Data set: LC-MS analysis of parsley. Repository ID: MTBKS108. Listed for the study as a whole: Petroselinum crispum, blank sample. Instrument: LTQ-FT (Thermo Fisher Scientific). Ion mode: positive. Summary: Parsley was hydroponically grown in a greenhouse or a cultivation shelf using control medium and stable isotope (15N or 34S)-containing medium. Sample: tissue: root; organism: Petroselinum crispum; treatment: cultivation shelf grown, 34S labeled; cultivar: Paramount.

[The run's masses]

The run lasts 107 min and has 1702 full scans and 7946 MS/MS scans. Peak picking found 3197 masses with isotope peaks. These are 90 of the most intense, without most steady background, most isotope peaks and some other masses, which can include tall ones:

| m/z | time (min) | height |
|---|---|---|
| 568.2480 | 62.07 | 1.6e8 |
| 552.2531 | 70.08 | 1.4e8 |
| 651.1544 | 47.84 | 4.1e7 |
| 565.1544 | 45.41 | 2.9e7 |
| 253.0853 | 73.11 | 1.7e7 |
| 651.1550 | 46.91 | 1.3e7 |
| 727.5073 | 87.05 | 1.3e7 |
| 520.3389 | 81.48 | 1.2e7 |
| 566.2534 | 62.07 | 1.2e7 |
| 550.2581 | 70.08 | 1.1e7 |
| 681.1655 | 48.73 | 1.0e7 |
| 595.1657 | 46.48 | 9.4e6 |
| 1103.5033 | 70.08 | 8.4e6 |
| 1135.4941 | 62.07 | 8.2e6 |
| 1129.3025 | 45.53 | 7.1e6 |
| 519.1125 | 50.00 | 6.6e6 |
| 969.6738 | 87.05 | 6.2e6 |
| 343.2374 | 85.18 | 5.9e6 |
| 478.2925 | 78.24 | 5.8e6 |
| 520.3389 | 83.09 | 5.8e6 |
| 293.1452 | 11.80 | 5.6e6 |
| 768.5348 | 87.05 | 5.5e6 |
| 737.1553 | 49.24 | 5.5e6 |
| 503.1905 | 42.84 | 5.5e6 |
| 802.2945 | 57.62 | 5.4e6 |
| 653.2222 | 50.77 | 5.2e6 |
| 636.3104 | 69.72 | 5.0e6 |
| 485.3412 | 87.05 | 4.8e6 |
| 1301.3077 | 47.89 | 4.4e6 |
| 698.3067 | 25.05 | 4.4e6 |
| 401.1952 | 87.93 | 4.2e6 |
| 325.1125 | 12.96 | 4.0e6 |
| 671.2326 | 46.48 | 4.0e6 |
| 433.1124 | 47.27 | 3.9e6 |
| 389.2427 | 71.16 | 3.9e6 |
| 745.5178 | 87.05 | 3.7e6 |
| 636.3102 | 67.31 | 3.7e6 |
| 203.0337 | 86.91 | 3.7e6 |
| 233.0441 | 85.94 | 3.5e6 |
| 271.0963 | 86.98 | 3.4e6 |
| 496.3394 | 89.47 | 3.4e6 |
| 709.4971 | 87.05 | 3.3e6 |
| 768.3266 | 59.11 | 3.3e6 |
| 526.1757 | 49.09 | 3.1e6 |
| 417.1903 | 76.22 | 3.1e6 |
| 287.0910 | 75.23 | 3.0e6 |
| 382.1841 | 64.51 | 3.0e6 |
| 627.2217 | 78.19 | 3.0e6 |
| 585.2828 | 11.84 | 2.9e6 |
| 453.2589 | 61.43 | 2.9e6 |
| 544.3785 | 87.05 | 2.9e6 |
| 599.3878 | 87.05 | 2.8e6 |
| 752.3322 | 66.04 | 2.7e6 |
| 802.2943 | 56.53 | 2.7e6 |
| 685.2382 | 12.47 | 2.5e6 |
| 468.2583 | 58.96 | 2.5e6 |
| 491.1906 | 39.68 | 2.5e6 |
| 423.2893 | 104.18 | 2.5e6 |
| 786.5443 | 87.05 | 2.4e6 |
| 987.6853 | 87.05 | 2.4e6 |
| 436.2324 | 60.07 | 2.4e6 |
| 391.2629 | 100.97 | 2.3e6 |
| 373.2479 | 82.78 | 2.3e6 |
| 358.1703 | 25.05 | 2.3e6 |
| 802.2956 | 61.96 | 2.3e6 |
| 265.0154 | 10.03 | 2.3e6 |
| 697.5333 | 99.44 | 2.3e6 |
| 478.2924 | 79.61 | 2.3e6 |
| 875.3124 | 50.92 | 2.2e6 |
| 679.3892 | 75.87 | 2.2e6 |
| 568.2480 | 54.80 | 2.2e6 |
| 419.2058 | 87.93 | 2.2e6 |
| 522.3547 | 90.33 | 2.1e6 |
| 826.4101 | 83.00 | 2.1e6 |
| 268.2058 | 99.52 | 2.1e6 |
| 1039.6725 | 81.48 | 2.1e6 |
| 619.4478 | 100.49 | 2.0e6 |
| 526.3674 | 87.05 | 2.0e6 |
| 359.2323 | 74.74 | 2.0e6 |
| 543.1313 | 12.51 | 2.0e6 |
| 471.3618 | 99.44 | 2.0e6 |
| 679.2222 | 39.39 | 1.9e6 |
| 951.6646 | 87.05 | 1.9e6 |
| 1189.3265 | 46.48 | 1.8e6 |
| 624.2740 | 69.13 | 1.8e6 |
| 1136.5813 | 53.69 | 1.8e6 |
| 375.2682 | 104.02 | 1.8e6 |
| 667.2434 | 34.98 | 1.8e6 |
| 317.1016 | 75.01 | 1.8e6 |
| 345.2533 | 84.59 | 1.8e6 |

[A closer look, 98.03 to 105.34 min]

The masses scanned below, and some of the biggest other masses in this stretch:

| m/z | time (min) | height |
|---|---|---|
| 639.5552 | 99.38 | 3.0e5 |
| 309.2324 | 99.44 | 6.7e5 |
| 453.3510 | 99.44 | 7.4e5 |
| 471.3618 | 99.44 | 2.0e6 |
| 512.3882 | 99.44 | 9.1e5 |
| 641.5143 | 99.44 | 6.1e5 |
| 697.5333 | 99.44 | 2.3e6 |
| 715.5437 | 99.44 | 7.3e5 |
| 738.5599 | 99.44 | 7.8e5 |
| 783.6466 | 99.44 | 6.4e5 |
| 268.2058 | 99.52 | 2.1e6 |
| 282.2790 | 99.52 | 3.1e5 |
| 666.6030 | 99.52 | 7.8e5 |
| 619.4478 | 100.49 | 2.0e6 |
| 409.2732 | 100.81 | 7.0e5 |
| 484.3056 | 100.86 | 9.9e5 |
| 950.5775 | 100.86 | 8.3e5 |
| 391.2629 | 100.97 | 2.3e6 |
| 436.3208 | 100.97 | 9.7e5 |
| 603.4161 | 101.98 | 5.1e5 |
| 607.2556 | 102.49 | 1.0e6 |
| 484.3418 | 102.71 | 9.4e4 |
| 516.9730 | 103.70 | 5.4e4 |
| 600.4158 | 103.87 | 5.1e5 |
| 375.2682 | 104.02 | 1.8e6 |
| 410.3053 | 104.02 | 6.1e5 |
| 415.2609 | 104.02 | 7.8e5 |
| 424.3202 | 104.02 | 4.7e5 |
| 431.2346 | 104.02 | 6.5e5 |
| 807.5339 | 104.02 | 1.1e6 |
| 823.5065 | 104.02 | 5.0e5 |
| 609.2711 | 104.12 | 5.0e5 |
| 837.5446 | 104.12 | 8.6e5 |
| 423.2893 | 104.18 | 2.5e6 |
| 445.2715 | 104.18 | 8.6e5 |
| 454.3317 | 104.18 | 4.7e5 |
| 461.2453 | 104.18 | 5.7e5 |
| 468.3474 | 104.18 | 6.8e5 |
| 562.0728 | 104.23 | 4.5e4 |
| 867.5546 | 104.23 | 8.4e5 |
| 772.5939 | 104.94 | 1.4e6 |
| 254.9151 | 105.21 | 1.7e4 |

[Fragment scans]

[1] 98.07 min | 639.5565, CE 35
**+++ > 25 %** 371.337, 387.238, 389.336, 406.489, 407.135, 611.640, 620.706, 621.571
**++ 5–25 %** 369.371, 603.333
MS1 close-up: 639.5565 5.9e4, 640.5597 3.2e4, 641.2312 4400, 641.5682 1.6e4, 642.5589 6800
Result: Tentative composition C39H75O6+. This scan alone may not settle the call. Much of the strong signal is not assigned to this ion.

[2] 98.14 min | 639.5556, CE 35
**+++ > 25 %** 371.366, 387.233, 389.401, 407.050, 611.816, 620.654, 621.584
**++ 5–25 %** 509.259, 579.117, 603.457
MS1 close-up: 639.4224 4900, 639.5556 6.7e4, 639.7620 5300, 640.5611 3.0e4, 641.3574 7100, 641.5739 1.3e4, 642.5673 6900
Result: Tentative composition C39H75O6+. This scan alone may not settle the call. Much of the strong signal is not assigned to this ion.

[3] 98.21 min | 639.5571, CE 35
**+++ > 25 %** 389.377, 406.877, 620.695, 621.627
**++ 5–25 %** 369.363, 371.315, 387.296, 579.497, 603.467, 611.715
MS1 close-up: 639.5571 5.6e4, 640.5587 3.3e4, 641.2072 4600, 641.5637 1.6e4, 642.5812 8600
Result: Tentative composition C39H75O6+. This scan alone may not settle the call. Much of the strong signal is not assigned to this ion.

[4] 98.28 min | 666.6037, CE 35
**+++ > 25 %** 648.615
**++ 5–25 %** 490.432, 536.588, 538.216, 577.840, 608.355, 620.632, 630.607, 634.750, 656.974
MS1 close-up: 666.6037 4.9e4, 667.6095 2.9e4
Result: Tentative composition C41H80NO5+. This scan alone may not settle the call. Much of the strong signal is not assigned to this ion.

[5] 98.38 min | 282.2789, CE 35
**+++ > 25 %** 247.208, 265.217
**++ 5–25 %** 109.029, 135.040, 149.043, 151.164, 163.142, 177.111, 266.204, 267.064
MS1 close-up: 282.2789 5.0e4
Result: Tentative composition C18H36NO+. Much of the strong signal is not assigned to this ion.

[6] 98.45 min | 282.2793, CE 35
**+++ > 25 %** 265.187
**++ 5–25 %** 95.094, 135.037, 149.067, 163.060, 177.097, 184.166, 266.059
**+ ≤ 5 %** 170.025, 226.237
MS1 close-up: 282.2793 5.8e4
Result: Tentative composition C18H36NO+. This scan alone may not settle the call. Much of the strong signal is not assigned to this ion.

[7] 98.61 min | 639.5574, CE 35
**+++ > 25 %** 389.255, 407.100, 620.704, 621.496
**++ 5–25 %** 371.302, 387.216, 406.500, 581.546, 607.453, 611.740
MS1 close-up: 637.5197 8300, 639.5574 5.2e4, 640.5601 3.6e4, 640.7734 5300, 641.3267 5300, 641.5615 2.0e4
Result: Tentative composition C39H75O6+. This scan alone may not settle the call. Much of the strong signal is not assigned to this ion.

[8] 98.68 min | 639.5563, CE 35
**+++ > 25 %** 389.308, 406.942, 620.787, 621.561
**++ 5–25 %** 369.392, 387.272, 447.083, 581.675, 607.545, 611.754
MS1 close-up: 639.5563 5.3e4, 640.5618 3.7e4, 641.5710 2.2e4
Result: Tentative composition C39H75O6+. This scan alone may not settle the call. Much of the strong signal is not assigned to this ion.

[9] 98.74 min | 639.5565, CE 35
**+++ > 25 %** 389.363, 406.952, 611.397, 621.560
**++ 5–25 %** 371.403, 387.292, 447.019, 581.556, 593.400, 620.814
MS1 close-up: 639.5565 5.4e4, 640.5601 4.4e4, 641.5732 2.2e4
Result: Tentative composition C39H75O6+. This scan alone may not settle the call. Much of the strong signal is not assigned to this ion.

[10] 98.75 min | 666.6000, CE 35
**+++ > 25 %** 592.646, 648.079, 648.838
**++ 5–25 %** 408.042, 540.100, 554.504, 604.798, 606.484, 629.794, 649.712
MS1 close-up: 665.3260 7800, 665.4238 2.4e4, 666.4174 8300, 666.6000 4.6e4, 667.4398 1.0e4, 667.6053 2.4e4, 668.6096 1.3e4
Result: Tentative composition C41H80NO5+. This scan alone may not settle the call. Much of the strong signal is not assigned to this ion.

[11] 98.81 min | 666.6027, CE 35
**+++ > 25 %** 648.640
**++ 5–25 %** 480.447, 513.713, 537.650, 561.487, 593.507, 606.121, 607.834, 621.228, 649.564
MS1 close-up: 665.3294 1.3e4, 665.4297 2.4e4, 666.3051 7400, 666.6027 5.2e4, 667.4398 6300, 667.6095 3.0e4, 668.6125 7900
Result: Tentative composition C41H80NO5+. This scan alone may not settle the call. Much of the strong signal is not assigned to this ion.

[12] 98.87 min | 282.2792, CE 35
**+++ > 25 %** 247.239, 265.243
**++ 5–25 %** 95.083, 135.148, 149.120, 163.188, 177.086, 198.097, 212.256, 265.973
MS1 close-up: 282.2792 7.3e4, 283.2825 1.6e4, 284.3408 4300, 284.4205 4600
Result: Tentative composition C18H36NO+. This scan alone may not settle the call. Much of the strong signal is not assigned to this ion.

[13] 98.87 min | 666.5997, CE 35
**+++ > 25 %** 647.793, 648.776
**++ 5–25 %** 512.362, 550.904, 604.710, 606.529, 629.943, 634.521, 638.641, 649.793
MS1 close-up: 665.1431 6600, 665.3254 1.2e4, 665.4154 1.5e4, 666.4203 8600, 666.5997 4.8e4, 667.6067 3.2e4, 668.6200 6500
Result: Tentative composition C41H80NO5+. This scan alone may not settle the call. Much of the strong signal is not assigned to this ion.

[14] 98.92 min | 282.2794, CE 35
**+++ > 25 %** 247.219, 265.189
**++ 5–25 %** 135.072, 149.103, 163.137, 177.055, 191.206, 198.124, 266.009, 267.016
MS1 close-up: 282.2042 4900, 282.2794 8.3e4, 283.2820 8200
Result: Tentative composition C18H36NO+. This scan alone may not settle the call. Much of the strong signal is not assigned to this ion.

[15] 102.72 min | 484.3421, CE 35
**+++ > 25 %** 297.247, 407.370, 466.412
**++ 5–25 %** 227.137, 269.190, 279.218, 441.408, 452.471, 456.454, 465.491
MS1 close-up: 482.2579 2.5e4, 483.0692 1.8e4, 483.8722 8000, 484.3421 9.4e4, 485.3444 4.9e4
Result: Tentative composition C30H46NO4+.

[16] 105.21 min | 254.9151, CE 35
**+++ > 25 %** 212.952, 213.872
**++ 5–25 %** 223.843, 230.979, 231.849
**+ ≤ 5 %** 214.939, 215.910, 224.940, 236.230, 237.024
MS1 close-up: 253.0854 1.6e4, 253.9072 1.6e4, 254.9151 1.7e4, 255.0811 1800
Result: Likely inorganic or metal-containing ion. (p = 0.65)

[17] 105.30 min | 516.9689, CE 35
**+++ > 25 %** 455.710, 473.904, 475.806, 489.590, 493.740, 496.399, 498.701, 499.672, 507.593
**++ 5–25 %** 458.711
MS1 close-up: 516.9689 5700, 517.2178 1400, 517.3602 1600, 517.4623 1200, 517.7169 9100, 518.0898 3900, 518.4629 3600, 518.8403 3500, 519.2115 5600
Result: Likely inorganic or metal-containing ion. (p = 0.65) The spectrum may be mixed.

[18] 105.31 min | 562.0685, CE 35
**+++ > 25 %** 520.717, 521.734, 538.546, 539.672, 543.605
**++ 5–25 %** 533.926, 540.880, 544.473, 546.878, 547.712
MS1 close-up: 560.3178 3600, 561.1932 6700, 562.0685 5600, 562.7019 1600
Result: Likely inorganic or metal-containing ion. (p = 0.65)

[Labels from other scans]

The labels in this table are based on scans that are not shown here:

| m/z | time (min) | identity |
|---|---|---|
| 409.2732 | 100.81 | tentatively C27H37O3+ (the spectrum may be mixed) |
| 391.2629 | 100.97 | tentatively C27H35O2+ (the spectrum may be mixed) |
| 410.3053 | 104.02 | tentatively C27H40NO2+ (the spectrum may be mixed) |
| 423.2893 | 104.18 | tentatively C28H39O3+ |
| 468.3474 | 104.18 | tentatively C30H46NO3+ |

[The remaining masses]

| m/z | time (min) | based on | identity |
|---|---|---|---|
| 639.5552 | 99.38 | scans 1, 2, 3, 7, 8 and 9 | tentatively C39H75O6+ (the spectrum may be mixed) |
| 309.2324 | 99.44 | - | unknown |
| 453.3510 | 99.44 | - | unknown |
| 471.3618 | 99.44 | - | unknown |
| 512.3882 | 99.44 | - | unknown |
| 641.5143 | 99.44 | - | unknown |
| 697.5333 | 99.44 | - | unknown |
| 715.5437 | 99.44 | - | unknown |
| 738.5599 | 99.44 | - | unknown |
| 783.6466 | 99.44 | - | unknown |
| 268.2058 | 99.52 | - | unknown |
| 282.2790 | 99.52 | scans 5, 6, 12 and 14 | tentatively C18H36NO+ (the spectrum may be mixed) |
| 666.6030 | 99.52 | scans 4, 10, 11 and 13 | tentatively C41H80NO5+ (the spectrum may be mixed) |
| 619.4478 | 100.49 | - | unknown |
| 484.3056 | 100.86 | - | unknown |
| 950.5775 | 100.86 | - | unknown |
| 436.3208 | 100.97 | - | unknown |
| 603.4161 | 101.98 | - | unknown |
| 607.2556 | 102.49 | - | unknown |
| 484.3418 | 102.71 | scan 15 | tentatively C30H46NO4+ |
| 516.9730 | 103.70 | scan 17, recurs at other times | probably an inorganic or metal-containing ion (perhaps background, or a peak's tail) |
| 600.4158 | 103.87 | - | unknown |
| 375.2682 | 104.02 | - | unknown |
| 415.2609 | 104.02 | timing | probably [M+Na]+ of the molecule that gives 410.3053 (tentatively C27H36O2) |
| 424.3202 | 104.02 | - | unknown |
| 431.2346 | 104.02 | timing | probably [M+K]+ of the molecule that gives 410.3053 (tentatively C27H36O2) |
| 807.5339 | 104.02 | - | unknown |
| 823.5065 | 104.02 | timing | probably [2M+K]+ of the molecule that gives 410.3053 (tentatively C27H36O2) |
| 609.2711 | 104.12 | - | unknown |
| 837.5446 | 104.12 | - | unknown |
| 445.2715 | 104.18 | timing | probably [M+Na]+ of the molecule that gives 423.2893 (tentatively C28H38O3) |
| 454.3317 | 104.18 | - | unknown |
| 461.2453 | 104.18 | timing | probably [M+K]+ of the molecule that gives 423.2893 (tentatively C28H38O3) |
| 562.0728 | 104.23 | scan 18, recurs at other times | probably an inorganic or metal-containing ion (perhaps background, or a peak's tail) |
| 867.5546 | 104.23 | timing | probably [2M+Na]+ of the molecule that gives 423.2893 (tentatively C28H38O3) |
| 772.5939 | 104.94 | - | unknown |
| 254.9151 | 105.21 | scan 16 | probably an inorganic or metal-containing ion |

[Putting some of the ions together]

- At 104.02 min, 4 masses probably come from one molecule, C27H36O2: 410.3053 [M+NH4]+, 415.2609 [M+Na]+, 431.2346 [M+K]+ and 823.5065 [2M+K]+.
- At 104.18 min, 4 masses probably come from one molecule, C28H38O3: 423.2893 [M+H]+, 445.2715 [M+Na]+, 461.2453 [M+K]+ and 867.5546 [2M+Na]+.